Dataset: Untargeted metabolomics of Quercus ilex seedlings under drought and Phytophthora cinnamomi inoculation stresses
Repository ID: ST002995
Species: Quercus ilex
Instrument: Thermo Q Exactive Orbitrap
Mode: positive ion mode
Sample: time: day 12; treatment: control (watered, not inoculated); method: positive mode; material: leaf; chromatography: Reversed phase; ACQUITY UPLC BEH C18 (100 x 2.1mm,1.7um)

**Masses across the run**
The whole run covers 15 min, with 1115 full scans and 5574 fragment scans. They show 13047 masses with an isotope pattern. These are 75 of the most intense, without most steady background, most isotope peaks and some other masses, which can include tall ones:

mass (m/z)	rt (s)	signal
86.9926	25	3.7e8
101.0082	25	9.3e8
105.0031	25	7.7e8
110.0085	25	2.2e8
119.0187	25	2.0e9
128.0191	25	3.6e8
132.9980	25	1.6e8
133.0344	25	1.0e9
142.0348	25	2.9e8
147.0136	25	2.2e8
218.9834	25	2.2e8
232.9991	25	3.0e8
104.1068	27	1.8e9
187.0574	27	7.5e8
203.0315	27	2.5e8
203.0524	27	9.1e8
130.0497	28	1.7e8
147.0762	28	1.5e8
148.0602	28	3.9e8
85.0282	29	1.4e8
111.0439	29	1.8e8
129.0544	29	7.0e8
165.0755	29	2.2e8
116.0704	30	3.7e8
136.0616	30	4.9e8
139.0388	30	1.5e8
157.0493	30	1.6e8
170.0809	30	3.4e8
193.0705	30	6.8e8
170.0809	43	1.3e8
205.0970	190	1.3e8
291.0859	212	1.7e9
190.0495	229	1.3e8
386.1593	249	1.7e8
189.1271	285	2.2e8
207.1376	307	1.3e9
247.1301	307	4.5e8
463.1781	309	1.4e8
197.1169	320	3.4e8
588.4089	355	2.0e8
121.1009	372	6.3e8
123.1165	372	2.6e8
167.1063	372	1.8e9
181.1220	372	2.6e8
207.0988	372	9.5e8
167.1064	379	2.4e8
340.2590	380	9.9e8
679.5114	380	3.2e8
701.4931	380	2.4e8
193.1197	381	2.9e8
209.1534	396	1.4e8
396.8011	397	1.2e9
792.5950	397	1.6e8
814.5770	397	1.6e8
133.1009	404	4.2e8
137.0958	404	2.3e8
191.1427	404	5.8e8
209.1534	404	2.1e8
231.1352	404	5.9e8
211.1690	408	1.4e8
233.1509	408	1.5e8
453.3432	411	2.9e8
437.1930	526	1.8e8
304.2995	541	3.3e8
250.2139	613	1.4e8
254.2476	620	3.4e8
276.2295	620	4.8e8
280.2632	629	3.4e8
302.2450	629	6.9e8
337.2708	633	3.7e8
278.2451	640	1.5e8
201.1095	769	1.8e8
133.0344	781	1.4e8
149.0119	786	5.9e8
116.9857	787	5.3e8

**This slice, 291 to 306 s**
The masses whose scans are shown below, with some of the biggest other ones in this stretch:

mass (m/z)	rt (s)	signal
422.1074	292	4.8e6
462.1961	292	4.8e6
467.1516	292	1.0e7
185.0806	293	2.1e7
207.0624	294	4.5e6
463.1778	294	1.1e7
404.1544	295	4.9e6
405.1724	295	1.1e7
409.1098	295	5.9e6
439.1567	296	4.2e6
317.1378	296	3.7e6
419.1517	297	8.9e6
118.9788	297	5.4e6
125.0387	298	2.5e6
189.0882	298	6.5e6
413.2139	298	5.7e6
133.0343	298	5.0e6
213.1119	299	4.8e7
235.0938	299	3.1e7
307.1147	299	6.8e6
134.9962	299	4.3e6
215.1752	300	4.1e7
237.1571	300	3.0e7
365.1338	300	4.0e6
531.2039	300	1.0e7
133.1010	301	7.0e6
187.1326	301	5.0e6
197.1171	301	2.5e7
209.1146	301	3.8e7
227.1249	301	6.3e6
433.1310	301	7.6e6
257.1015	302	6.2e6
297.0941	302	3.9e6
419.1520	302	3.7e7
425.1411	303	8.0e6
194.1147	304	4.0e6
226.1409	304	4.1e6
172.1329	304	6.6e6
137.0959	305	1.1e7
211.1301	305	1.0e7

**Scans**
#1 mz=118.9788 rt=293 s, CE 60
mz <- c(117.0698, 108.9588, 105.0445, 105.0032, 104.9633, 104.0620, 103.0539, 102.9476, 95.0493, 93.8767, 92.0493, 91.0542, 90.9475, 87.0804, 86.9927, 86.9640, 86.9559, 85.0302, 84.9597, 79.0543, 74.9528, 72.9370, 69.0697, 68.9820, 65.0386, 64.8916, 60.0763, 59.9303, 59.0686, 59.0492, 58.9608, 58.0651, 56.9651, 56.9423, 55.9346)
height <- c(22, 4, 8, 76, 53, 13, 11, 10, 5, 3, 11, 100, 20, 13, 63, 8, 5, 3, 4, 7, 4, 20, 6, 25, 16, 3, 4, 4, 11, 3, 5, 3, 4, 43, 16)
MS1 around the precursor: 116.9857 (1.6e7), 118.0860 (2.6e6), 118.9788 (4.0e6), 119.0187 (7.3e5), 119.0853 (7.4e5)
Losses from the precursor: C2H4 to 90.9475, C2H6O to 72.9370. No confident formula. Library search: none.

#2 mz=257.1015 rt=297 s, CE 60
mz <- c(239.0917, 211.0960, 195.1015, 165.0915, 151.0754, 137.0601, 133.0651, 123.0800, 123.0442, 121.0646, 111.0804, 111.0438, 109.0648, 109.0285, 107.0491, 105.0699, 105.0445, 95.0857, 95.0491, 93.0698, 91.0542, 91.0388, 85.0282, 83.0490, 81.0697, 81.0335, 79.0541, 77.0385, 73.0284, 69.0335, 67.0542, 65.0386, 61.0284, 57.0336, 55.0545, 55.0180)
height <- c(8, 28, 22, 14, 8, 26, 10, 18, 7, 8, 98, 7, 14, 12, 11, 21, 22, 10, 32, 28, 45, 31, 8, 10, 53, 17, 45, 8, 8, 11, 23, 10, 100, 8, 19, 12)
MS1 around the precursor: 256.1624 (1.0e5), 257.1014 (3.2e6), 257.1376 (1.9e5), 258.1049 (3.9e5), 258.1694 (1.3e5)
The ion is C12H17O6+.
Annotated peaks: 55.0180: C3H3O+; 55.0545: C4H7+; 57.0336: C3H5O+; 61.0284: C2H5O2+ (loss of C10H12O4); 65.0386: C5H5+ (loss of C7H12O6); 67.0542: C5H7+ (loss of C7H10O6); 69.0335: C4H5O+ (loss of C8H12O5); 73.0284: C3H5O2+ (loss of C9H12O4); 77.0385: C6H5+ (loss of C6H12O6); 79.0541: C6H7+ (loss of C6H10O6); 81.0335: C5H5O+ (loss of C7H12O5); 81.0697: C6H9+ (loss of C6H8O6); 83.0490: C5H7O+ (loss of C7H10O5); 85.0282: C4H5O2+ (loss of C8H12O4); 91.0388: C3H7O3+ (loss of C9H10O3); 91.0542: C7H7+ (loss of C5H10O6); 93.0698: C7H9+ (loss of C5H8O6); 95.0491: C6H7O+ (loss of C6H10O5); 95.0857: C7H11+ (loss of C5H6O6); 105.0699: C8H9+ (loss of C4H8O6); 107.0491: C7H7O+ (loss of C5H10O5); 109.0285: C6H5O2+ (loss of C6H12O4); 109.0648: C7H9O+ (loss of C5H8O5); 111.0438: C6H7O2+ (loss of C6H10O4); 111.0804: C7H11O+ (loss of C5H6O5); 121.0646: C8H9O+ (loss of C4H8O5); 123.0442: C7H7O2+ (loss of C5H10O4); 123.0800: C8H11O+ (loss of C4H6O5); 133.0651: C9H9O+ (loss of C3H8O5); 137.0601: C8H9O2+ (loss of C4H8O4); 151.0754: C9H11O2+ (loss of C3H6O4); 165.0915: C10H13O2+ (loss of C2H4O4); 195.1015: C11H15O3+ (loss of CH2O3); 211.0960: C11H15O4+ (loss of CH2O2); 239.0917: C12H15O5+ (loss of H2O)

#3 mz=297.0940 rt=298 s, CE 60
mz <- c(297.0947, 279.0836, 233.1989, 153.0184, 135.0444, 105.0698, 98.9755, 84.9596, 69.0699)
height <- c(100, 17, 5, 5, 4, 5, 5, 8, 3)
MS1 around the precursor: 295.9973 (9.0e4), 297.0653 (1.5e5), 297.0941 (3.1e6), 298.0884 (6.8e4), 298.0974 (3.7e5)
Tentative composition C12H18NaO7+.
Annotated peaks: 69.0699: C5H9+; 105.0698: C8H9+ (loss of C4H9NaO7); 135.0444: C8H7O2+; 153.0184: C7H5O4+; 279.0836: C12H16NaO6+ (loss of H2O); 297.0947: precursor

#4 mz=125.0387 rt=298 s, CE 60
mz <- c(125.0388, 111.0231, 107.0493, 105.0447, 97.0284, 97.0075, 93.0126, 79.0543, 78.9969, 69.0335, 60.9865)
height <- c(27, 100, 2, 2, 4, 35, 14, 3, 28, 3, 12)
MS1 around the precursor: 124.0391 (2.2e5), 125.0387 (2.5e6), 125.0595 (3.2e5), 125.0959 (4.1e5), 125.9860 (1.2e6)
Reads as aluminium adduct ion (AlC2H10O4+).

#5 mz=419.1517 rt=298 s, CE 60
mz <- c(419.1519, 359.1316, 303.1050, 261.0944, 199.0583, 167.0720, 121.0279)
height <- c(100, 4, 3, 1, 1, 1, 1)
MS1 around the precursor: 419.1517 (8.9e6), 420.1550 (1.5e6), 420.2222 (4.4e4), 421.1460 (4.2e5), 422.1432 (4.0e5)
Ion C16H28NaO11+, likely [M+Na]+ of C16H28O11; structure open.
Annotated peaks: 121.0279: C7H5O2+; 199.0583: C7H12NaO5+; 261.0944: C9H18NaO7+ (loss of C7H10O4); 303.1050: C11H20NaO8+ (loss of C5H8O3); 359.1316: C14H24NaO9+ (loss of C2H4O2); 419.1519: precursor

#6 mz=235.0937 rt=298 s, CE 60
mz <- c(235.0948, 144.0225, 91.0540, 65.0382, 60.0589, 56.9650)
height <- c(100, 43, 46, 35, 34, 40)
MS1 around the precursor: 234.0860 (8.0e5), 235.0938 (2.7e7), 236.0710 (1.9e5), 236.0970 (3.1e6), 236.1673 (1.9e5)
The ion is C11H16NaO4+. This ion alone may not settle the call.

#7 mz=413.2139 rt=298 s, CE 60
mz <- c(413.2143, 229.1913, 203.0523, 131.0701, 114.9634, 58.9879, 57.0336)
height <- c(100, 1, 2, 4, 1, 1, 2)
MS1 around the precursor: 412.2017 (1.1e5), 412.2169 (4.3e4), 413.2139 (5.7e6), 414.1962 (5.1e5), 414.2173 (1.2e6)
Ion C19H34NaO8+, likely [M+Na]+ of C19H34O8; structure open. This ion alone may not settle the call.
Annotated peaks: 57.0336: C3H5O+; 131.0701: C6H11O3+; 203.0523: C6H12NaO6+; 413.2143: precursor

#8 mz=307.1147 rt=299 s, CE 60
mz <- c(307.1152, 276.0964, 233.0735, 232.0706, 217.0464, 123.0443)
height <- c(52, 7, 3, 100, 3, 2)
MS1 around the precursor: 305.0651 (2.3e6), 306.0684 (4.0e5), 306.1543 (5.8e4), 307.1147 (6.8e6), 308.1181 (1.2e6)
Ion C14H20NaO6+, likely [M+Na]+ of C14H20O6; structure open. Class: Cinnamyl alcohols.
Candidates for C14H20O6 [M+Na]+, with the chance of each: 0.48 COc1cc(C=CCO)cc(OC)c1OC(CO)CO; 0.52 other
Annotated peaks: 232.0706: C11H13NaO4+•; 307.1152: precursor

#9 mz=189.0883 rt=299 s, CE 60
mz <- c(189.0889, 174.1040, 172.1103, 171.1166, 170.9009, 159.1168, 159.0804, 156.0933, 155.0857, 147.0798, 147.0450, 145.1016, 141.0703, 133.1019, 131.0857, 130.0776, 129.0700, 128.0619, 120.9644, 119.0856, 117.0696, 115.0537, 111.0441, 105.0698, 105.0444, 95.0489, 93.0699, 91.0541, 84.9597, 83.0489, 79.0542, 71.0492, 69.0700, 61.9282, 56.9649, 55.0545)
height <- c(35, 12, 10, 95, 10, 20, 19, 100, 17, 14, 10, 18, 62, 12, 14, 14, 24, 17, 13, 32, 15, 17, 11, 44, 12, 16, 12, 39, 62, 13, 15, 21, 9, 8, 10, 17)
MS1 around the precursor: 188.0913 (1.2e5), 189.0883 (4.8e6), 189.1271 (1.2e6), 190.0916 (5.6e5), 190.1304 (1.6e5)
The ion is C10H14NaO2+. This ion alone may not settle the call.

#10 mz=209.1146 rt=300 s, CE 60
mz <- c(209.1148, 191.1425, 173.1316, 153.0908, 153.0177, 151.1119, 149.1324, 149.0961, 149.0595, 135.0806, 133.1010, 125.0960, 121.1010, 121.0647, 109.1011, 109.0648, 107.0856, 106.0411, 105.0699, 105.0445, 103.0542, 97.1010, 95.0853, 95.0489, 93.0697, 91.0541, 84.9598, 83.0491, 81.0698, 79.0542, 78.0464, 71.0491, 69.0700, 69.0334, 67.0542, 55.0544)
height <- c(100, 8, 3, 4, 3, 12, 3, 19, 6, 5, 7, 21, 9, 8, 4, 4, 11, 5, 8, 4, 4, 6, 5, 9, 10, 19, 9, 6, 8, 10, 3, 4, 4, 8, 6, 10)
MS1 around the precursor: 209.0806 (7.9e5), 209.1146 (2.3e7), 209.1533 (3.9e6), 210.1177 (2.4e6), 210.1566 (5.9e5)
The ion is C10H18NaO3+. A better scan would help confirm this.
Candidates for C10H18O3 [M+Na]+, with the chance of each: 0.12 Epomediol, CC1(C)OC2(C)C(O)CC1CC2O; 0.88 other
Annotated peaks: 55.0544: C4H7+ (loss of C6H11NaO3); 67.0542: C5H7+ (loss of C5H11NaO3); 69.0334: C4H5O+ (loss of C6H13NaO2); 69.0700: C5H9+ (loss of C5H9NaO3); 71.0491: C4H7O+ (loss of C6H11NaO2); 78.0464: C6H6+•; 79.0542: C6H7+; 81.0698: C6H9+ (loss of C4H9NaO3); 83.0491: C5H7O+ (loss of C5H11NaO2); 91.0541: C7H7+; 93.0697: C7H9+; 95.0489: C6H7O+; 95.0853: C7H11+ (loss of C3H7NaO3); 97.1010: C7H13+ (loss of C3H5NaO3); 103.0542: C8H7+; 105.0699: C8H9+; 107.0856: C8H11+; 109.0648: C7H9O+; 109.1011: C8H13+ (loss of C2H5NaO3); 121.0647: C8H9O+; 121.1010: C9H13+; 125.0960: C8H13O+ (loss of C2H5NaO2); 133.1010: C10H13+; 135.0806: C9H11O+; 149.0961: C10H13O+; 151.1119: C10H15O+; 153.0908: C9H13O2+; 209.1148: precursor

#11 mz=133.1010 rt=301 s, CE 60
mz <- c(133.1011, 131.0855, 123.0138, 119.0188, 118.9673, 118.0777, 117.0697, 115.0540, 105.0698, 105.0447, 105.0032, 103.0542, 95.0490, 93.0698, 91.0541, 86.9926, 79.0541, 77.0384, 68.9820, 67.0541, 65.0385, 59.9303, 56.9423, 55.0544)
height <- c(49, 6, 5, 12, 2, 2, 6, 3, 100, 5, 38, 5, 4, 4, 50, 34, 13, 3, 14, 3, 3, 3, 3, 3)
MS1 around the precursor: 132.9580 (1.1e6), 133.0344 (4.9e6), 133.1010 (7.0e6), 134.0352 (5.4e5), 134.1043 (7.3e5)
Ion C10H13+, likely [M+H-H2O]+ of C10H14O; structure open. A better scan would help confirm this.
Annotated peaks: 79.0541: C6H7+ (loss of C4H6); 91.0541: C7H7+ (loss of C3H6); 103.0542: C8H7+ (loss of C2H6); 105.0698: C8H9+ (loss of C2H4); 117.0697: C9H9+ (loss of CH4); 133.1011: precursor

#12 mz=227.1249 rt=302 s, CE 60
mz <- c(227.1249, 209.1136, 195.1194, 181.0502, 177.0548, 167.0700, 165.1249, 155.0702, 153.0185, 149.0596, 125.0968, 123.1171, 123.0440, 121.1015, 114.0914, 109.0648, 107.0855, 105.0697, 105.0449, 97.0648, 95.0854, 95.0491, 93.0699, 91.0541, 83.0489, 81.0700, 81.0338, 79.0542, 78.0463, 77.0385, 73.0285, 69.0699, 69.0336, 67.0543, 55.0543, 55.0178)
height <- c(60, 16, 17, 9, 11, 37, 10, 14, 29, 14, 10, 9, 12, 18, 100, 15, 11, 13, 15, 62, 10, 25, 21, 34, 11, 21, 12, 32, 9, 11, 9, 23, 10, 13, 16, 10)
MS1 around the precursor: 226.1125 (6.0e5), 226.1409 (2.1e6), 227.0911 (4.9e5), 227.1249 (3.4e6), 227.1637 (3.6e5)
Losses from the precursor: H2O to 209.1136. Low-mass fragments fit 167.0700 C9H11O3+, 155.0702 C8H11O3+, 105.0449 C6H5N2+, 73.0285 C3H5O2+, 69.0699 C5H9+, 55.0543 C4H7+. No confident formula. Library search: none.

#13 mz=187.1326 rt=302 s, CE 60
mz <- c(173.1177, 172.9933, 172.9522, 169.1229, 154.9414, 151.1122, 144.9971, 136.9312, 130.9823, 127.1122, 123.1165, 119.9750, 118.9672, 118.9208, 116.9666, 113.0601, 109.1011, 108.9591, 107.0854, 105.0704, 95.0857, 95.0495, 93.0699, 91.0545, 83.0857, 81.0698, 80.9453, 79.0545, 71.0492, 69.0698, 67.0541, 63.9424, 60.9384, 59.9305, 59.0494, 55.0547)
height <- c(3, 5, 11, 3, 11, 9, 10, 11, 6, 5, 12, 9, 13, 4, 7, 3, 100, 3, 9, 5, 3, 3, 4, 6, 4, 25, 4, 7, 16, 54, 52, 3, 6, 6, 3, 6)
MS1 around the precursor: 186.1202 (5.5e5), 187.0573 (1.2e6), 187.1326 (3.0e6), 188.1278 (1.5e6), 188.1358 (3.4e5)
Ion C10H19O3+, likely [M+H]+ of C10H18O3; structure open.
Candidates for C10H18O3 [M+H]+, with the chance of each: 0.12 2-(2,6,6-trimethyloxan-2-yl)acetic acid, CC1(C)CCCC(C)(CC(=O)O)O1; 0.88 other
Annotated peaks: 55.0547: C4H7+ (loss of C6H12O3); 67.0541: C5H7+ (loss of C5H12O3); 69.0698: C5H9+ (loss of C5H10O3); 71.0492: C4H7O+ (loss of C6H12O2); 79.0545: C6H7+; 81.0698: C6H9+ (loss of C4H10O3); 83.0857: C6H11+ (loss of C4H8O3); 91.0545: C7H7+; 93.0699: C7H9+; 105.0704: C8H9+; 107.0854: C8H11+; 109.1011: C8H13+ (loss of C2H6O3); 123.1165: C9H15+ (loss of CH2O2 + H2O); 127.1122: C8H15O+ (loss of C2H4O2); 151.1122: C10H15O+ (loss of 2 H2O)

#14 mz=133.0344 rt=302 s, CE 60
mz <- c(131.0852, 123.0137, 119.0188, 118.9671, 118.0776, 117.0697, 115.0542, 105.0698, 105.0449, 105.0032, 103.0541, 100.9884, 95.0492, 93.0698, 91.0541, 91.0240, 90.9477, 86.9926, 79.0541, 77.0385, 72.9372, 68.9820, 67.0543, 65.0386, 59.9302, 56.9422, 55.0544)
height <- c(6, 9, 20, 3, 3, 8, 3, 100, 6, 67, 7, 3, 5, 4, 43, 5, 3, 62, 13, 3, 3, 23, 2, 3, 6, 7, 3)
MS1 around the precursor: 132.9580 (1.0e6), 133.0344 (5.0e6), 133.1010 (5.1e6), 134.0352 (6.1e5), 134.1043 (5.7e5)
Reads as magnesium adduct ion (MgC3H9O4+). The spectrum may be mixed.

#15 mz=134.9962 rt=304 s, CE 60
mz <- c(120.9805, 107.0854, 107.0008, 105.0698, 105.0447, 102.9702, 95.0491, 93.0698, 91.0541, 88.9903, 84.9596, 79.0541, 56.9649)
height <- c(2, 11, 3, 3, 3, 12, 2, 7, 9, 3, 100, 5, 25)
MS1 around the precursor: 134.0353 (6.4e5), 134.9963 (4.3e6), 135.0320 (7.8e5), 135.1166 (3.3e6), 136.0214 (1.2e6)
Reads as calcium adduct ion (CaC2H7O4+). The spectrum may be mixed.

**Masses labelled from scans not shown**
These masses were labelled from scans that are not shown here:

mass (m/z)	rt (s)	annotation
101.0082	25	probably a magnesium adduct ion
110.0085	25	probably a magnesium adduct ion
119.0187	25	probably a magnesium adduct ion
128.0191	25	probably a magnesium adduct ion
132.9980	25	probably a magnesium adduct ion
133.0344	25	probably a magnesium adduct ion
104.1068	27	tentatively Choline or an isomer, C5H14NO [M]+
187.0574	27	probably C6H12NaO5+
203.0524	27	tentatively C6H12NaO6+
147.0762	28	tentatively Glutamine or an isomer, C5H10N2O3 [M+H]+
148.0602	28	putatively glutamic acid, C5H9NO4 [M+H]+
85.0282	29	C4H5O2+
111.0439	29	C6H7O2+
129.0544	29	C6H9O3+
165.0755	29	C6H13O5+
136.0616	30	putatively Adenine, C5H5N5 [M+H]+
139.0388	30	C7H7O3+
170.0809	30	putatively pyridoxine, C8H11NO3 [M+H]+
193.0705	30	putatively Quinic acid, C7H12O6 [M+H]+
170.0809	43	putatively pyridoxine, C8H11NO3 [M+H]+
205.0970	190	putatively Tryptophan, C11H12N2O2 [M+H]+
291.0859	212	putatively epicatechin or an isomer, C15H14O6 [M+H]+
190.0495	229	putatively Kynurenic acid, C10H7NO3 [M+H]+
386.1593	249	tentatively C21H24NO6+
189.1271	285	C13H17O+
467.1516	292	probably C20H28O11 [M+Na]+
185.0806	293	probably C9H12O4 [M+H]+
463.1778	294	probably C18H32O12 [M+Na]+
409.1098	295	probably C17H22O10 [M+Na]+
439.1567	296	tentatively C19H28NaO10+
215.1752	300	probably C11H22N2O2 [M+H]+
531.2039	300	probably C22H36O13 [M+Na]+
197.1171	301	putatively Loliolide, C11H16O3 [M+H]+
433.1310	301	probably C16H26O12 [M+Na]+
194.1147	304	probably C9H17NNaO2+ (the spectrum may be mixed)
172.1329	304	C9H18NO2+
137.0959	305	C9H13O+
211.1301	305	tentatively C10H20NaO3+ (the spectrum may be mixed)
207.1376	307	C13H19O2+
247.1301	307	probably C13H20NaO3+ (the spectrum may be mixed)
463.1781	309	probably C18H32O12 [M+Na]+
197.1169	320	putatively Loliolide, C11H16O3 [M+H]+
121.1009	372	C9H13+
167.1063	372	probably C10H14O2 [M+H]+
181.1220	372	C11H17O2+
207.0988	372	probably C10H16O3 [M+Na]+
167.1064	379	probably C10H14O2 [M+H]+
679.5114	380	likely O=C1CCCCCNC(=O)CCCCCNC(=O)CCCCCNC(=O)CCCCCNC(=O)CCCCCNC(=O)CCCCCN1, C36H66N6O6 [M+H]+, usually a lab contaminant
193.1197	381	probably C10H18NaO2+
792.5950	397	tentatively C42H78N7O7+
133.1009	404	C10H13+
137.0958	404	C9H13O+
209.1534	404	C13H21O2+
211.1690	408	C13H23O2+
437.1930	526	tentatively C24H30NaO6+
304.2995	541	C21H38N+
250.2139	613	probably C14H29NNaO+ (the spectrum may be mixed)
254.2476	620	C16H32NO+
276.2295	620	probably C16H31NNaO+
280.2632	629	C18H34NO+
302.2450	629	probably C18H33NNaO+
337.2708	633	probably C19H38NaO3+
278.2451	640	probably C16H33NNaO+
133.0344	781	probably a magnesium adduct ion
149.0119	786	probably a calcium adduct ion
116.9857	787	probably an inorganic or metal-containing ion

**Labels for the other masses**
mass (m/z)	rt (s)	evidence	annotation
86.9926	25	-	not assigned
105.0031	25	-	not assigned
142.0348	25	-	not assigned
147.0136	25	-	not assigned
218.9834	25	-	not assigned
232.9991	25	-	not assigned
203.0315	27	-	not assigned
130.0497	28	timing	probably [M+H-H2O]+ of the molecule that gives 148.0602 (putatively glutamic acid)
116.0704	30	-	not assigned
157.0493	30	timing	probably [M+H-2H2O]+ of the molecule that gives 193.0705 (putatively Quinic acid)
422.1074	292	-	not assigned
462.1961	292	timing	probably [M+NH4]+ of the molecule that gives 467.1516 (C20H28O11)
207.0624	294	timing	probably [M+Na]+ of the molecule that gives 185.0806 (C9H12O4)
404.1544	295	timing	probably [M+NH4]+ of the molecule that gives 409.1098 (C17H22O10)
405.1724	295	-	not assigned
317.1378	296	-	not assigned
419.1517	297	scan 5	probably C16H28O11 [M+Na]+
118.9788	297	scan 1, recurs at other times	not assigned (perhaps background, or a peak's tail)
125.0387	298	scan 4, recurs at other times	probably an aluminium adduct ion (perhaps background, or a peak's tail)
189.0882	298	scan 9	probably C10H14NaO2+
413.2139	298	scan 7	probably C19H34O8 [M+Na]+
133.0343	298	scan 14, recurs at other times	probably a magnesium adduct ion (perhaps background, or a peak's tail)
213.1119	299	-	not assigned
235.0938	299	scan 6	probably C11H16NaO4+
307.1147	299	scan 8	probably C14H20O6 [M+Na]+
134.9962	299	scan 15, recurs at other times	probably a calcium adduct ion (perhaps background, or a peak's tail)
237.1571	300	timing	probably [M+Na]+ of the molecule that gives 215.1752 (C11H22N2O2)
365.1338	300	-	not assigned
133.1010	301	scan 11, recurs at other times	probably C10H14O [M+H-H2O]+ (perhaps background, or a peak's tail)
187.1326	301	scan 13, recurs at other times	probably C10H18O3 [M+H]+ (perhaps background, or a peak's tail)
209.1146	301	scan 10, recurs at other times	probably C10H18NaO3+ (perhaps background, or a peak's tail)
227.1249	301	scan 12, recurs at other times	not assigned (perhaps background, or a peak's tail)
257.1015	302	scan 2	C12H17O6+
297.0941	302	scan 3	tentatively C12H18NaO7+
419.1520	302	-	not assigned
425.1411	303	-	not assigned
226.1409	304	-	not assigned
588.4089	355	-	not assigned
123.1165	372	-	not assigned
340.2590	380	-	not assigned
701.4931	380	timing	probably [M+Na]+ of the molecule that gives 679.5114 (C36H66N6O6), usually a lab contaminant
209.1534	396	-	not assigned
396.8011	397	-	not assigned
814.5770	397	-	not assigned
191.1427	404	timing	probably [M+H-H2O]+ of the molecule that gives 209.1534 (C13H20O2)
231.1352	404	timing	probably [M+Na]+ of the molecule that gives 209.1534 (C13H20O2)
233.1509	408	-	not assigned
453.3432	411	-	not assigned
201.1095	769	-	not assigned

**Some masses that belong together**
- At 28 s, 2 masses probably come from one molecule, putatively glutamic acid (C5H9NO4): 148.0602 [M+H]+ and 130.0497 [M+H-H2O]+.
- At 30 s, 2 masses probably come from one molecule, putatively Quinic acid (C7H12O6): 193.0705 [M+H]+ and 157.0493 [M+H-2H2O]+.
- At 292 s, 2 masses probably come from one molecule, C20H28O11: 467.1516 [M+Na]+ and 462.1961 [M+NH4]+.
- At 293 s, 2 masses probably come from one molecule, C9H12O4: 185.0806 [M+H]+ and 207.0624 [M+Na]+.
- At 295 s, 2 masses probably come from one molecule, C17H22O10: 409.1098 [M+Na]+ and 404.1544 [M+NH4]+.
- At 300 s, 2 masses probably come from one molecule, C11H22N2O2: 215.1752 [M+H]+ and 237.1571 [M+Na]+.
- At 380 s, 2 masses probably come from one molecule, likely O=C1CCCCCNC(=O)CCCCCNC(=O)CCCCCNC(=O)CCCCCNC(=O)CCCCCNC(=O)CCCCCN1 (C36H66N6O6), usually a lab contaminant: 679.5114 [M+H]+ and 701.4931 [M+Na]+.
- At 404 s, 3 masses probably come from one molecule, C13H20O2: 209.1534 [M+H]+, 231.1352 [M+Na]+ and 191.1427 [M+H-H2O]+.